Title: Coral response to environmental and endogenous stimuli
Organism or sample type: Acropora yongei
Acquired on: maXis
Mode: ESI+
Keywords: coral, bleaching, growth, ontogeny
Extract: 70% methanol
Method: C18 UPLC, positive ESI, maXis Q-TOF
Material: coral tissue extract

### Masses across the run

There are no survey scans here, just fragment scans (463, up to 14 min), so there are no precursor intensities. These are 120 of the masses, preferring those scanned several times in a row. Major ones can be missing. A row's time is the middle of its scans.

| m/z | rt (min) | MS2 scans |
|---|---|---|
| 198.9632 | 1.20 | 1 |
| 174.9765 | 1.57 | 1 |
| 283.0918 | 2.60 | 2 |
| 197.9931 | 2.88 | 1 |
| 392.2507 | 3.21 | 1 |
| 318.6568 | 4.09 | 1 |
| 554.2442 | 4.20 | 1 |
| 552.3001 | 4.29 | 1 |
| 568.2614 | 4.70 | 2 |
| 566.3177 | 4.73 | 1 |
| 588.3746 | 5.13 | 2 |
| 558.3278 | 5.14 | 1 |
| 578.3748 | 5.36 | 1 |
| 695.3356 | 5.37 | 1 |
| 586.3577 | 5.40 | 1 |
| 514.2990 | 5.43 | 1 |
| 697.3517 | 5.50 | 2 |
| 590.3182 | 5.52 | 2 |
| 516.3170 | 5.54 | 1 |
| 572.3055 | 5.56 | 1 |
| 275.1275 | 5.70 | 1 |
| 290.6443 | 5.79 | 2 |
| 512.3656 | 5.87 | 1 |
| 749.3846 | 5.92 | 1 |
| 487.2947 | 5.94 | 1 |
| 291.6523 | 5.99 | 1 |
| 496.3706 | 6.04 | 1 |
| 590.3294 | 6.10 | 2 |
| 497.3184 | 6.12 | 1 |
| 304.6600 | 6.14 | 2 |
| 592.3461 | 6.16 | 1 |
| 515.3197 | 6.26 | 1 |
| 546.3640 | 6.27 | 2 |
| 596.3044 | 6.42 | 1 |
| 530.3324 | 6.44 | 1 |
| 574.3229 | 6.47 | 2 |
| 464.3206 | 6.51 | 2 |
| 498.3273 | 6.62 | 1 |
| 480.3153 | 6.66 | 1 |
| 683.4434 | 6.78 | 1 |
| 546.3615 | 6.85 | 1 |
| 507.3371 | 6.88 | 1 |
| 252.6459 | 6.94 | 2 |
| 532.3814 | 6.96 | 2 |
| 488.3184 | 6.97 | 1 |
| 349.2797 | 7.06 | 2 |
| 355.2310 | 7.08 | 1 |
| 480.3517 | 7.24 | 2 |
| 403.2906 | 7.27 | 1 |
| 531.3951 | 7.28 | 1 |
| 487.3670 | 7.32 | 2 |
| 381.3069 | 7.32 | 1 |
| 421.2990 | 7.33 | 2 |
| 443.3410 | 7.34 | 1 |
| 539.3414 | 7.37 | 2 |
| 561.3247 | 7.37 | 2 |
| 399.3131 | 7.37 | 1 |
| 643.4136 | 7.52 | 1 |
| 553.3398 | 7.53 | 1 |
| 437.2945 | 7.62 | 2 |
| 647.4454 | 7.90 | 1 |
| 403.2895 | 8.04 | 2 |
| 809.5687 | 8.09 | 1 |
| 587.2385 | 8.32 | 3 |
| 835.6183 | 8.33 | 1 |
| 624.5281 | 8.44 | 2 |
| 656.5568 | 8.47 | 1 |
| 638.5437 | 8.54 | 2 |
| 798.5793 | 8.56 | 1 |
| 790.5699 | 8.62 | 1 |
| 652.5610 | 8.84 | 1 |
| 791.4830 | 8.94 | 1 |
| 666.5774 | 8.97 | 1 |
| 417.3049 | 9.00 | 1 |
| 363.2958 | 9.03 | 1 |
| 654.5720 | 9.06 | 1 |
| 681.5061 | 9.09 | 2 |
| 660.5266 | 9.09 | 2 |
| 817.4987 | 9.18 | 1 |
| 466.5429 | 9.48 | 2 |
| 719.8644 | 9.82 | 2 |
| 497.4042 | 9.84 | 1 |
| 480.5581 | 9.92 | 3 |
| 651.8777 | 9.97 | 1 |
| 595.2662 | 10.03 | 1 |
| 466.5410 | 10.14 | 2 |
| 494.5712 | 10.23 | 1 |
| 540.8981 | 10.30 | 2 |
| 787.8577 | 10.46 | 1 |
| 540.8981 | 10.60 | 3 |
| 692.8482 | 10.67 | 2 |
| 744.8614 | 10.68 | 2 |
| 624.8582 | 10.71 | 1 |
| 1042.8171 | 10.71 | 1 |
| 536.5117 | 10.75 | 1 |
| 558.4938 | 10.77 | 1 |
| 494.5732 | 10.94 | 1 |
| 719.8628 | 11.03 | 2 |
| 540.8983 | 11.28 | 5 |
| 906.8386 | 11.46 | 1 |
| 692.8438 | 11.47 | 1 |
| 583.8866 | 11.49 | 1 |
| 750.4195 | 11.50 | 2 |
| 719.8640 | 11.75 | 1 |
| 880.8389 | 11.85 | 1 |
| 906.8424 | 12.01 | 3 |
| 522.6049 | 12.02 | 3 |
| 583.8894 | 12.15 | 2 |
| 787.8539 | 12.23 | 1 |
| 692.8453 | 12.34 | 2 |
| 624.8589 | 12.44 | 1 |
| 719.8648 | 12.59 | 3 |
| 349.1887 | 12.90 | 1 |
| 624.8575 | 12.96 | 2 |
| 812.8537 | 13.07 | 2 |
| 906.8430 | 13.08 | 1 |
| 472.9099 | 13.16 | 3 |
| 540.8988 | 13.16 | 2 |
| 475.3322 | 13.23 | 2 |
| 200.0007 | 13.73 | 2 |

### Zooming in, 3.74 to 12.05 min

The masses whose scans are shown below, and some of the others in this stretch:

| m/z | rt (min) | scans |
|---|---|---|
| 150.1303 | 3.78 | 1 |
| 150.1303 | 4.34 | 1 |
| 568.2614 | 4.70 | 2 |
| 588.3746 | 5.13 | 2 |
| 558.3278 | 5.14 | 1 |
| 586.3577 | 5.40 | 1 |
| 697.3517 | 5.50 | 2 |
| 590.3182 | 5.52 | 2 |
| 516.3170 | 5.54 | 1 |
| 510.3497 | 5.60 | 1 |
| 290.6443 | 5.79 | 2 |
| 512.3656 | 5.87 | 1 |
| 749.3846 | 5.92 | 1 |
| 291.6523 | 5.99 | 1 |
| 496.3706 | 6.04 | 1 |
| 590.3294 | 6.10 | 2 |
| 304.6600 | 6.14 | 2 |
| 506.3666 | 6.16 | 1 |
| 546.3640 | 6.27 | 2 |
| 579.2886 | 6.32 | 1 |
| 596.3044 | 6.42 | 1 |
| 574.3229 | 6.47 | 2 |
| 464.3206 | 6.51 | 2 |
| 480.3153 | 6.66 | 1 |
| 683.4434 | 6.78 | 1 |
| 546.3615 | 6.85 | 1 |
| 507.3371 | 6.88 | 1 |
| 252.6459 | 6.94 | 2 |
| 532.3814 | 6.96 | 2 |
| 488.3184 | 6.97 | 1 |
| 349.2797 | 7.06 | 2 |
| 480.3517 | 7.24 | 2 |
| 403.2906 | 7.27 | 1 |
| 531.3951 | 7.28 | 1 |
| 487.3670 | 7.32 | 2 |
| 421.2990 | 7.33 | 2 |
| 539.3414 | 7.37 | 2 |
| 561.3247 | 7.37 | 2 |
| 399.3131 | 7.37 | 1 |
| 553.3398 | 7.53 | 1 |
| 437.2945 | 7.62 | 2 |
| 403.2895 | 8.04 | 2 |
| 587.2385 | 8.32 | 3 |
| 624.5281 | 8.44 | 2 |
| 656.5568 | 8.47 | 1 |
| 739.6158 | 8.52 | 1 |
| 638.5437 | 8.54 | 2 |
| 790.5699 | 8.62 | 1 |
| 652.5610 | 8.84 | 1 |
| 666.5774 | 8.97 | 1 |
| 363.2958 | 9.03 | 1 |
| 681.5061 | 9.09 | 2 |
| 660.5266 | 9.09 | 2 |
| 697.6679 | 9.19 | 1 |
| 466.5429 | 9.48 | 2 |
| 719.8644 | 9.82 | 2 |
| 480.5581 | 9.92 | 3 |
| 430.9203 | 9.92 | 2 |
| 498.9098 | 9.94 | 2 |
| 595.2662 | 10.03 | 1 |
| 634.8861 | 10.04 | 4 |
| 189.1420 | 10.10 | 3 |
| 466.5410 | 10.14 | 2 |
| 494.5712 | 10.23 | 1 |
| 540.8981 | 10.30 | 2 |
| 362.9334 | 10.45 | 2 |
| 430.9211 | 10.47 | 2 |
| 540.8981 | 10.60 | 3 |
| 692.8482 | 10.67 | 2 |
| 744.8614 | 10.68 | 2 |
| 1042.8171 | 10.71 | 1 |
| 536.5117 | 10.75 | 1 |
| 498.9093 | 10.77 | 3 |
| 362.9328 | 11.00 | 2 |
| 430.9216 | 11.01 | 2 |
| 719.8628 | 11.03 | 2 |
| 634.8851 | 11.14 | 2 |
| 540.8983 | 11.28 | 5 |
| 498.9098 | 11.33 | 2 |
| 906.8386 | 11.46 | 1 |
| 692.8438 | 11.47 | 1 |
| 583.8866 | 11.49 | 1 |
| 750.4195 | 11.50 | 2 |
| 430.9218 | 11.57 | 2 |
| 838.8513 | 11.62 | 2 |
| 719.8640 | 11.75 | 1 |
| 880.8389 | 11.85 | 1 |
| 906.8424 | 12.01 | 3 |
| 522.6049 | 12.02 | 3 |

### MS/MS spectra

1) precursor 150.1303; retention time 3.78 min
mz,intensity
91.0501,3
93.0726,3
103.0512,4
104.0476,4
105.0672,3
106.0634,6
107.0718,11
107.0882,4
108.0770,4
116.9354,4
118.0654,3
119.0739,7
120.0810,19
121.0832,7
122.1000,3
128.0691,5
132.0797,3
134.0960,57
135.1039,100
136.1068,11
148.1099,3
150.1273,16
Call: Best ion formula, uncertain: C10H16N+. (p = 0.90).
Peaks: 106.0634 C7H8N+ (loss of C3H8); 120.0810 C8H10N+ (loss of C2H6); 134.0960 C9H12N+ (loss of CH4); 150.1273 precursor

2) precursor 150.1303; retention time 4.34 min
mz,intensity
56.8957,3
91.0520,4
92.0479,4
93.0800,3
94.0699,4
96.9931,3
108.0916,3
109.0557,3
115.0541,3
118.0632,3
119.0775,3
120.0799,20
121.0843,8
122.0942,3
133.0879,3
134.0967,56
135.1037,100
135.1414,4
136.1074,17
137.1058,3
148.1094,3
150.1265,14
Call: Best ion formula, uncertain: C10H16N+. (p = 0.90).
Peaks: 120.0799 C8H10N+ (loss of C2H6); 134.0967 C9H12N+ (loss of CH4); 150.1265 precursor

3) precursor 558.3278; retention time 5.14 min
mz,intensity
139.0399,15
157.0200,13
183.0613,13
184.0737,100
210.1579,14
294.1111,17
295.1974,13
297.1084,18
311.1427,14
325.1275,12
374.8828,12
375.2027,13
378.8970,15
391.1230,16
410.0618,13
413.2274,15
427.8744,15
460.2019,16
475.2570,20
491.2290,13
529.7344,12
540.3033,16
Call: [M]+ of C27H49N3O7P; a weak lead is CCCCCCCCCCCCCCCC(=O)Nc1cc([N+](=O)[O-])ccc1OP(=O)(O)OCC[N+](C)(C)C or something close to it. A better scan would help confirm this. (p = 0.63).
Peaks: 139.0399 C7H7O3+; 210.1579 C11H20N3O+; 311.1427 C16H24O4P+; 375.2027 C17H32N2O5P+ (loss of C10H17NO2)

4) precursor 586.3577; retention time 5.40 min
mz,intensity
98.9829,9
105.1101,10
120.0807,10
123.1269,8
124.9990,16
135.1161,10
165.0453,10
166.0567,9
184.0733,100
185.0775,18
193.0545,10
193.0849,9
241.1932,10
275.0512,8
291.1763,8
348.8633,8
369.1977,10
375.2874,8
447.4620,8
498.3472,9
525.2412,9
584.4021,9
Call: A weak lead: PC 22:4, C30H52NO8P, [M+H]+. A better scan would help confirm this. (p = 0.66).
Peaks: 98.9829 H4O4P+; 120.0807 C8H10N+; 124.9990 C2H6O4P+; 135.1161 C10H15+; 184.0733 C5H15NO4P+; 193.0849 C11H13O3+; 241.1932 C18H25+; 291.1763 C21H23O+; 375.2874 C24H39O3+

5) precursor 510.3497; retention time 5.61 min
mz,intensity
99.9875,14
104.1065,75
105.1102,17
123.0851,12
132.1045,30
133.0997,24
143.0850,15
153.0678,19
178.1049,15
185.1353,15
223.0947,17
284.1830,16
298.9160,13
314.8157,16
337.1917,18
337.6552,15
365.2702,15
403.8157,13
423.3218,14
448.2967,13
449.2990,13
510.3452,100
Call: Best ion formula, uncertain: C28H48NO7+. A better scan would help confirm this.

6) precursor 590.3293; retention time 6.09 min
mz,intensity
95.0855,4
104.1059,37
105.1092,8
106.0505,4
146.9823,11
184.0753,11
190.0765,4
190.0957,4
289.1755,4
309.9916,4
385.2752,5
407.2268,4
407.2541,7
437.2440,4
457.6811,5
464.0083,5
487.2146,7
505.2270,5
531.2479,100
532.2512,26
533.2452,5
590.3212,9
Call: Probably LPC 22:6, C30H50NO7P, as [M+Na]+. A better scan would help confirm this. (p = 0.71).
Peaks: 95.0855 C7H11+; 104.1059 C5H14NO+; 505.2270 C25H39NaO7P+ (loss of C5H11N); 531.2479 C27H41NaO7P+ (loss of C3H9N); 590.3212 precursor

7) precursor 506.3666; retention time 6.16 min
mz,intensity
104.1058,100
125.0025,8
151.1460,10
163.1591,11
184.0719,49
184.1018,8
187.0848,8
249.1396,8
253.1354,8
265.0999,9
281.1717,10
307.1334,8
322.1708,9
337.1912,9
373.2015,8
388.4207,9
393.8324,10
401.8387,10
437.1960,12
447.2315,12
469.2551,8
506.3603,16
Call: Best ion formula, uncertain: C26H53NO6P+. A better scan would help confirm this. (p = 0.79).
Peaks: 104.1058 C5H14NO+; 184.0719 C5H15NO4P+; 307.1334 C13H24O6P+ (loss of C13H29N); 506.3603 precursor

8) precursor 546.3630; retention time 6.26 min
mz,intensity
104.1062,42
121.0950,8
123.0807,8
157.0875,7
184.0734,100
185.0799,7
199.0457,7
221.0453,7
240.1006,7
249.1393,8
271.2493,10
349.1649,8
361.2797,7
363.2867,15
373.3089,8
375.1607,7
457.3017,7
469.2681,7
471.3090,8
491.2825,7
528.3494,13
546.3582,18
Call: A weak lead: LPC 20:3, C28H52NO7P, [M+H]+. A better scan would help confirm this. (p = 0.63).
Peaks: 104.1062 C5H14NO+; 123.0807 C8H11O+; 157.0875 C8H13O3+; 184.0734 C5H15NO4P+; 185.0799 C9H13O4+; 363.2867 C23H39O3+ (loss of C5H14NO4P); 373.3089 C25H41O2+; 375.1607 C17H28O7P+ (loss of C11H25N); 469.2681 C25H42O6P+; 528.3494 C28H51NO6P+ (loss of H2O); 546.3582 precursor

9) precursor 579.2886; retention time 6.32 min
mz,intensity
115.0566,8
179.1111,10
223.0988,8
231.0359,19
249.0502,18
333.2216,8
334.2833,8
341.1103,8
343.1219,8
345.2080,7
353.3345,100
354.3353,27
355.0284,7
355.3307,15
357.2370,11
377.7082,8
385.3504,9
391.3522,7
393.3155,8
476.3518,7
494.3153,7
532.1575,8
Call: Best ion formula, uncertain: C25H48NaO11S+. A better scan would help confirm this. Much of the strong signal is not assigned to this ion.

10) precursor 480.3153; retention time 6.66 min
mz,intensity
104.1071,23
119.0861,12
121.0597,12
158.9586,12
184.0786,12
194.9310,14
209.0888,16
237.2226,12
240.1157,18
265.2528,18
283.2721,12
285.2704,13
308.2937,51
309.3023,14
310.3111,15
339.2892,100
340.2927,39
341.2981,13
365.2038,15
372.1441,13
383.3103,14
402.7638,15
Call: Best ion formula, uncertain: C23H47NO7P+. A better scan would help confirm this. (p = 0.85).
Peaks: 104.1071 C5H14NO+; 119.0861 C9H11+; 237.2226 C16H29O+; 265.2528 C18H33O+; 308.2937 C20H38NO+ (loss of C3H9O6P); 310.3111 C20H40NO+ (loss of C3H7O6P); 339.2892 C21H39O3+ (loss of C2H8NO4P)

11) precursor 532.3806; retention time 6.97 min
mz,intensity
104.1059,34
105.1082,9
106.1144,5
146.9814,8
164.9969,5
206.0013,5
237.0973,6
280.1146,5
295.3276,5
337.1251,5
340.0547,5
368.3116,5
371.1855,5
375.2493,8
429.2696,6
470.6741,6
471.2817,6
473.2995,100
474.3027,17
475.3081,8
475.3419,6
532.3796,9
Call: Likely formula C26H56NO6P ([M+Na]+, ion C26H56NNaO6P+). (p = 0.85). Class: Glycerophospholipids. A better scan would help confirm this.
Peaks: 104.1059 C5H14NO+; 146.9814 C2H5NaO4P+; 429.2696 C21H43NaO5P+ (loss of C5H13NO); 473.2995 C23H47NaO6P+ (loss of C3H9N); 532.3796 precursor

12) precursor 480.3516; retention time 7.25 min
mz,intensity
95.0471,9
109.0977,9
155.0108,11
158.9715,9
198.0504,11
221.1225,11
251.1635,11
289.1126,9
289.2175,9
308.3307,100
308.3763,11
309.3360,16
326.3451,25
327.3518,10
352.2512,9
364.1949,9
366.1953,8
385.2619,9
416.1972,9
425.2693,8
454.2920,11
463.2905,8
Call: Best ion formula, uncertain: C24H51NO6P+. A better scan would help confirm this. (p = 0.76).
Peaks: 198.0504 C5H13NO5P+; 251.1635 C15H23O3+; 308.3307 C21H42N+ (loss of C3H9O6P); 326.3451 C21H44NO+ (loss of C3H7O5P)

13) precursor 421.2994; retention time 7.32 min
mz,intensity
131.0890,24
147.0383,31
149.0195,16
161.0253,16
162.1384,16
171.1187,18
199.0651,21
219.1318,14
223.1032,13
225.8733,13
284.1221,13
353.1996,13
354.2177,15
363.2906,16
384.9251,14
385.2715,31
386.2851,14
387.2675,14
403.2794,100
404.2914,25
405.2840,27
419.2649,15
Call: Best ion formula, uncertain: C25H41O5+. A better scan would help confirm this. Much of the strong signal is not assigned to this ion.

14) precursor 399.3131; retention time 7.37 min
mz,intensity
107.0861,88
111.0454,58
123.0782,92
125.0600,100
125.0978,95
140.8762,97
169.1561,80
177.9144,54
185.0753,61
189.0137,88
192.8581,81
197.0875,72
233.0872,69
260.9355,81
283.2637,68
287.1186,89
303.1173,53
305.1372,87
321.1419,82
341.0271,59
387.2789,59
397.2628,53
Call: Best ion formula, uncertain: C23H43O5+. Another ion of the same compound would help confirm this.

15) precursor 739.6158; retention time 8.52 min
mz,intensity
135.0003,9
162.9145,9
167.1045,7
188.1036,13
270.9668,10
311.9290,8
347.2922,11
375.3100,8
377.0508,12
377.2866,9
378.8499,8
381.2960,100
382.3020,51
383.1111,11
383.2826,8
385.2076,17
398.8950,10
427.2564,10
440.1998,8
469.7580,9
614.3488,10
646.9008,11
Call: Best ion formula, uncertain: C42H84NaO8+. A better scan would help confirm this. (p = 0.77).
Peaks: 167.1045 C8H16NaO2+; 375.3100 C21H43O5+; 383.2826 C22H39O5+

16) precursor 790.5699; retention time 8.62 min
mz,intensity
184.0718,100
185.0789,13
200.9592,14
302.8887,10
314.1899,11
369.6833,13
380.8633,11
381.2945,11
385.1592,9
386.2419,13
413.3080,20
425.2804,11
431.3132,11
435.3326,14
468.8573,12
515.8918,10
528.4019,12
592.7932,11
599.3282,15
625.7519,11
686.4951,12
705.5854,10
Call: Best ion formula, uncertain: C42H81NO10P+. A better scan would help confirm this. (p = 0.60).
Peaks: 184.0718 C5H15NO4P+; 185.0789 C9H13O4+; 431.3132 C27H43O4+; 435.3326 C23H47O7+; 528.4019 C26H59NO7P+

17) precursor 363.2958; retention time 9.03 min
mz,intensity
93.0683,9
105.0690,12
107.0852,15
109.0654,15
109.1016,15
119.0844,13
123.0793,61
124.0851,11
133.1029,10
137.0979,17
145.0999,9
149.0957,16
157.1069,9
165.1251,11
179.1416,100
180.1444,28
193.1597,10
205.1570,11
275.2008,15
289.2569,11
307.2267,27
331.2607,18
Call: Best ion formula, uncertain: C23H39O3+. (p = 0.79).
Peaks: 93.0683 C7H9+; 105.0690 C8H9+; 107.0852 C8H11+; 109.0654 C7H9O+; 109.1016 C8H13+; 119.0844 C9H11+; 123.0793 C8H11O+; 133.1029 C10H13+; 137.0979 C9H13O+; 145.0999 C11H13+; 149.0957 C10H13O+; 179.1416 C12H19O+ (loss of C11H20O2); 193.1597 C13H21O+ (loss of C10H18O2); 205.1570 C14H21O+ (loss of C9H18O2); 275.2008 C18H27O2+ (loss of C5H12O); 307.2267 C19H31O3+ (loss of C4H8); 331.2607 C22H35O2+ (loss of CH4O)

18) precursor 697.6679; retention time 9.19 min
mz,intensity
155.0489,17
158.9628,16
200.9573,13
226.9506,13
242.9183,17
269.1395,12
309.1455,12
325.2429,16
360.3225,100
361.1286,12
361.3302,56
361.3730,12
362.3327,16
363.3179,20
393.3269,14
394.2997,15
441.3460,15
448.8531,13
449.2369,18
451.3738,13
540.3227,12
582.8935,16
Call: Best ion formula, uncertain: C44H86N2NaO2+. Another ion of the same compound would help confirm this.

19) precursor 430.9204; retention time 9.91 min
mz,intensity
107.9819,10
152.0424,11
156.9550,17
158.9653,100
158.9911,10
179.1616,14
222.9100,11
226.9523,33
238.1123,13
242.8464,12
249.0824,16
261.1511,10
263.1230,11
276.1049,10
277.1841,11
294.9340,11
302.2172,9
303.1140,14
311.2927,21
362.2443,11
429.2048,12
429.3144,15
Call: Reads as inorganic or metal-containing ion. A better scan would help confirm this. (p = 0.61)

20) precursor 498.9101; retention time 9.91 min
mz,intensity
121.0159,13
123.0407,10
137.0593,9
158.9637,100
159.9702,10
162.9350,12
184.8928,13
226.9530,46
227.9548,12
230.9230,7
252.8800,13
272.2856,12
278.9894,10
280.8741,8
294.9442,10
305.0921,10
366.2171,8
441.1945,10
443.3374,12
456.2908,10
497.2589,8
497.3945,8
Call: Reads as inorganic or metal-containing ion. A better scan would help confirm this. (p = 0.60)

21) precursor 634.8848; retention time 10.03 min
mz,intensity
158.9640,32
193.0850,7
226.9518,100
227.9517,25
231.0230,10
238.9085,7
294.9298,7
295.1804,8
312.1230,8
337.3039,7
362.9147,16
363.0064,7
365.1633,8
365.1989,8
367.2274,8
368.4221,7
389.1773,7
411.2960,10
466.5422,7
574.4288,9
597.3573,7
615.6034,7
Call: Reads as inorganic or metal-containing ion. A better scan would help confirm this. (p = 0.76)

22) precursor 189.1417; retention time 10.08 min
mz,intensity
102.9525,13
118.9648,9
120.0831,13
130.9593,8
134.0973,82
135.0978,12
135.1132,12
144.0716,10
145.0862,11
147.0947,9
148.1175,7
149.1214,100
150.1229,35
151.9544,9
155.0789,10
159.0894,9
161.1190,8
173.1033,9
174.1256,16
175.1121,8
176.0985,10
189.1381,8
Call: Likely formula C12H16N2 ([M+H]+, ion C12H17N2+). (p = 0.81).
Peaks: 134.0973 C9H12N+ (loss of C3H5N); 189.1381 precursor

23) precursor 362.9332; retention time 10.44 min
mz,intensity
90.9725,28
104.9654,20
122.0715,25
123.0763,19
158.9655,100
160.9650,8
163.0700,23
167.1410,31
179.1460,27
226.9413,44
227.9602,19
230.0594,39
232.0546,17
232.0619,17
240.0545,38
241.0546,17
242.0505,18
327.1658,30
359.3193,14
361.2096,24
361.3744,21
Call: Reads as inorganic or metal-containing ion. A better scan would help confirm this. (p = 0.70)

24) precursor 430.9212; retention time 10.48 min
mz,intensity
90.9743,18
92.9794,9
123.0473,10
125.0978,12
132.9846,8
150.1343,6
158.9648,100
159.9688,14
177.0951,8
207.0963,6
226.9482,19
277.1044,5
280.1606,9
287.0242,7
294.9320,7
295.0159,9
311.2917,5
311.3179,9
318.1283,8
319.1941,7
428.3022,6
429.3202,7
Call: Reads as inorganic or metal-containing ion. A better scan would help confirm this. (p = 0.64)

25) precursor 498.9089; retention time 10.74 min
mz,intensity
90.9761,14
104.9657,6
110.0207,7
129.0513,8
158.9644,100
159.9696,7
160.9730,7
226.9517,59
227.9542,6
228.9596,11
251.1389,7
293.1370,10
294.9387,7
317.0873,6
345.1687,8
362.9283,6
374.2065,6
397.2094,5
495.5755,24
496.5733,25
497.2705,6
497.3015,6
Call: Reads as inorganic or metal-containing ion. A better scan would help confirm this. (p = 0.77)

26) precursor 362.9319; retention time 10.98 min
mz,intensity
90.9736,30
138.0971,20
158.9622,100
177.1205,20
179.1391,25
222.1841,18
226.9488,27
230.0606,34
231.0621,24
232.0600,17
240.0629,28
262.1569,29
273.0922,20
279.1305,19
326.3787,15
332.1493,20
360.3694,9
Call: Reads as inorganic or metal-containing ion. A better scan would help confirm this. (p = 0.74)

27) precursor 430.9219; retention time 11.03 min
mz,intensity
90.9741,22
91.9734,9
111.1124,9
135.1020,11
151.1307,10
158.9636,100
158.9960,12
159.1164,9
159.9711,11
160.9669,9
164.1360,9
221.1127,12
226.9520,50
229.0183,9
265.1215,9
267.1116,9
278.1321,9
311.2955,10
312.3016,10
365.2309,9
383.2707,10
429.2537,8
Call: Reads as inorganic or metal-containing ion. A better scan would help confirm this. (p = 0.73)

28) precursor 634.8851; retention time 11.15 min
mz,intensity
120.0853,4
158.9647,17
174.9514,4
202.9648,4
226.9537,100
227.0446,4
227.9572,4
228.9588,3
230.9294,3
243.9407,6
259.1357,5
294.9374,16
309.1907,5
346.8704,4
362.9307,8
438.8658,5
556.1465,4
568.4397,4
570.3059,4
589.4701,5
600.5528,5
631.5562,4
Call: Reads as inorganic or metal-containing ion. A better scan would help confirm this. (p = 0.70)

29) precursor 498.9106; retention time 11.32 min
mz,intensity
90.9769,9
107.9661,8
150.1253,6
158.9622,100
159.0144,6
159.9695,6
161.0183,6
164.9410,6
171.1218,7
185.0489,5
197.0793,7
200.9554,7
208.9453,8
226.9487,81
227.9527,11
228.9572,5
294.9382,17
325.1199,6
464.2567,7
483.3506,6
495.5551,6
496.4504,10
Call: Reads as inorganic or metal-containing ion. (p = 0.80)

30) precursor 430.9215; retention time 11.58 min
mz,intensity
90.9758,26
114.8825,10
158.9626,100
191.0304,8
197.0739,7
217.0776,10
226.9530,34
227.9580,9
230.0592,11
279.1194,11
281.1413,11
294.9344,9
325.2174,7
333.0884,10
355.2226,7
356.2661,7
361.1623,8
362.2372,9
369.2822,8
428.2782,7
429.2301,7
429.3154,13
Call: Reads as inorganic or metal-containing ion. A better scan would help confirm this. (p = 0.78)

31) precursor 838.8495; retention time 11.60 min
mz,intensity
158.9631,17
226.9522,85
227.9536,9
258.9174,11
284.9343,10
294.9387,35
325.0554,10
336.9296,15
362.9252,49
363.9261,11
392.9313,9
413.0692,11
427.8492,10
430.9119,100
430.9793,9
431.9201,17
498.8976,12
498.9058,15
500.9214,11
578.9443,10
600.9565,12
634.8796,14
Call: Likely salt cluster ion: C12H12O24Na13+. A better scan would help confirm this. (p = 0.61)

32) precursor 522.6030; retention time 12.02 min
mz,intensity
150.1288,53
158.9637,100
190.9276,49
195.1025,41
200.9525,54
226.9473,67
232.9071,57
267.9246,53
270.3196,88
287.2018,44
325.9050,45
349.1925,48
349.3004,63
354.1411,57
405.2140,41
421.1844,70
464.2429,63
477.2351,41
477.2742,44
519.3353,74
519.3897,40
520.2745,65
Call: Best ion formula, uncertain: C36H76N+. A better scan would help confirm this.

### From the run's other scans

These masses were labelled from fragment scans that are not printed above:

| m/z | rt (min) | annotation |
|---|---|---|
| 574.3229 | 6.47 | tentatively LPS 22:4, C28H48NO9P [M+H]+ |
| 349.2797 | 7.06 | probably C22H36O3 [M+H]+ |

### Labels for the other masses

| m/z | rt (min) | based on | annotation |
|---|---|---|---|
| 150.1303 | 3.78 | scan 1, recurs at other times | tentatively C10H16N+ (perhaps background, or a peak's tail) |
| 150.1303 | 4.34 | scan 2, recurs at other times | tentatively C10H16N+ (perhaps background, or a peak's tail) |
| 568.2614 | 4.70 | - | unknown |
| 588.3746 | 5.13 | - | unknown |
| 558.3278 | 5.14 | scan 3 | tentatively CCCCCCCCCCCCCCCC(=O)Nc1cc([N+](=O)[O-])ccc1OP(=O)(O)OCC[N+](C)(C)C or an isomer, C27H49N3O7P [M]+ |
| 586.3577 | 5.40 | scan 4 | tentatively PC 22:4, C30H52NO8P [M+H]+ |
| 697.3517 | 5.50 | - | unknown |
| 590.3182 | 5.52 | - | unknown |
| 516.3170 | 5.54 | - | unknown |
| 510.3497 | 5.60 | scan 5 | tentatively C28H48NO7+ |
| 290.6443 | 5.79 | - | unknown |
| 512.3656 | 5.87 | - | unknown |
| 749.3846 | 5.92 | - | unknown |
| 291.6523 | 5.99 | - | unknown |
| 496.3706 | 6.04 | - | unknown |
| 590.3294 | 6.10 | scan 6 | likely LPC 22:6, C30H50NO7P [M+Na]+ |
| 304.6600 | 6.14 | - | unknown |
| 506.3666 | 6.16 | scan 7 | tentatively C26H53NO6P+ |
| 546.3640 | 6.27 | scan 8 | tentatively LPC 20:3, C28H52NO7P [M+H]+ |
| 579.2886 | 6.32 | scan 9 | tentatively C25H48NaO11S+ (the spectrum may be mixed) |
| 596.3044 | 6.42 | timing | probably [M+Na]+ of the molecule that gives 574.3229 (tentatively LPS 22:4) |
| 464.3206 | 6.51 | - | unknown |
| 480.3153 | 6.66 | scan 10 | tentatively C23H47NO7P+ |
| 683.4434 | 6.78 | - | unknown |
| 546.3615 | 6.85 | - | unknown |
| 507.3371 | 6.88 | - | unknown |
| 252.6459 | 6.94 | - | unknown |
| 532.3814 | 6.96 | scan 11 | probably C26H56NO6P [M+Na]+ |
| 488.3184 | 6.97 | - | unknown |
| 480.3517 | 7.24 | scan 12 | tentatively C24H51NO6P+ |
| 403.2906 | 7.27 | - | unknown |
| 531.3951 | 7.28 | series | probably a PEG-type polymer or detergent, one of a series with steps of C2H4O |
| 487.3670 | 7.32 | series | probably a PEG-type polymer or detergent, one of a series with steps of C2H4O |
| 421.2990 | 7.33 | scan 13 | tentatively C25H41O5+ (the spectrum may be mixed) |
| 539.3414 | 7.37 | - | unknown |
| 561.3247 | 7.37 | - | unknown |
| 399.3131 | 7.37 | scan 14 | tentatively C23H43O5+, in a PEG-type series, so probably a contaminant |
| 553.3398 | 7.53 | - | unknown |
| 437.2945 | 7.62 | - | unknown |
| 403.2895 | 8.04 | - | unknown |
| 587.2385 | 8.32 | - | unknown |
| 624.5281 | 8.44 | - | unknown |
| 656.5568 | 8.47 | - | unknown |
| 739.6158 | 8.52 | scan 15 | tentatively C42H84NaO8+ |
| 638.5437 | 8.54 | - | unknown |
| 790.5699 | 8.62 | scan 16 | tentatively C42H81NO10P+ |
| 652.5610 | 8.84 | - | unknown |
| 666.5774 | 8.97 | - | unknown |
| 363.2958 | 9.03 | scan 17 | tentatively C23H39O3+ |
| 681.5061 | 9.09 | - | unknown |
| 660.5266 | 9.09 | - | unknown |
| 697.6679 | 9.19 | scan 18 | tentatively C44H86N2NaO2+ |
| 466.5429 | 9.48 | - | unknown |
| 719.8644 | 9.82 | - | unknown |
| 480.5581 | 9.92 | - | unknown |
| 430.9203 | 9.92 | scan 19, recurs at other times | probably an inorganic or metal-containing ion (perhaps background, or a peak's tail) |
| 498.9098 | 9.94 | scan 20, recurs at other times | probably an inorganic or metal-containing ion (perhaps background, or a peak's tail) |
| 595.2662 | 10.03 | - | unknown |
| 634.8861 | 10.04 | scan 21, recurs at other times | probably an inorganic or metal-containing ion (perhaps background, or a peak's tail) |
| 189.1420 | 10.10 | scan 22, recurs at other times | probably C12H16N2 [M+H]+ (perhaps background, or a peak's tail) |
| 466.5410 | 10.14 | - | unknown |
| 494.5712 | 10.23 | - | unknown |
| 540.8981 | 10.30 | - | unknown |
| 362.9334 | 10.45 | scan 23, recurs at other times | probably an inorganic or metal-containing ion (perhaps background, or a peak's tail) |
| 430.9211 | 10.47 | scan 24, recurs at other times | probably an inorganic or metal-containing ion (perhaps background, or a peak's tail) |
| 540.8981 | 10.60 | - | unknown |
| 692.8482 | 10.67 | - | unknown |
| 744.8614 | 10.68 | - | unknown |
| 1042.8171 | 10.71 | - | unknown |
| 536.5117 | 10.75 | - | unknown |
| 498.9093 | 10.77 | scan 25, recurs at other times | probably an inorganic or metal-containing ion (perhaps background, or a peak's tail) |
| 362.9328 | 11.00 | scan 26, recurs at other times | probably an inorganic or metal-containing ion (perhaps background, or a peak's tail) |
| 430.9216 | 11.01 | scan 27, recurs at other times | probably an inorganic or metal-containing ion (perhaps background, or a peak's tail) |
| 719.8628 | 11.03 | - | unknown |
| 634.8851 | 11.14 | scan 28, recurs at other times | probably an inorganic or metal-containing ion (perhaps background, or a peak's tail) |
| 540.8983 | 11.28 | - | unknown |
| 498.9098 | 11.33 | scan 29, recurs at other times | probably an inorganic or metal-containing ion (perhaps background, or a peak's tail) |
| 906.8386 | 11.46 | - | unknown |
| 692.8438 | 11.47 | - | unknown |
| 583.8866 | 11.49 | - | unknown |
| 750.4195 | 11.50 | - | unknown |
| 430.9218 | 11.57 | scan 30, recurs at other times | probably an inorganic or metal-containing ion (perhaps background, or a peak's tail) |
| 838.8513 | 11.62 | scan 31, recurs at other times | probably a salt cluster ion (perhaps background, or a peak's tail) |
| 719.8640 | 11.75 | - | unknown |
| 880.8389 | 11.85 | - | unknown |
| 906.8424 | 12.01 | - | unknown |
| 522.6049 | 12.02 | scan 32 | tentatively C36H76N+ |

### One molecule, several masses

- At 6.47 min, 2 masses probably come from one molecule, tentatively LPS 22:4 (C28H48NO9P): 574.3229 [M+H]+ and 596.3044 [M+Na]+.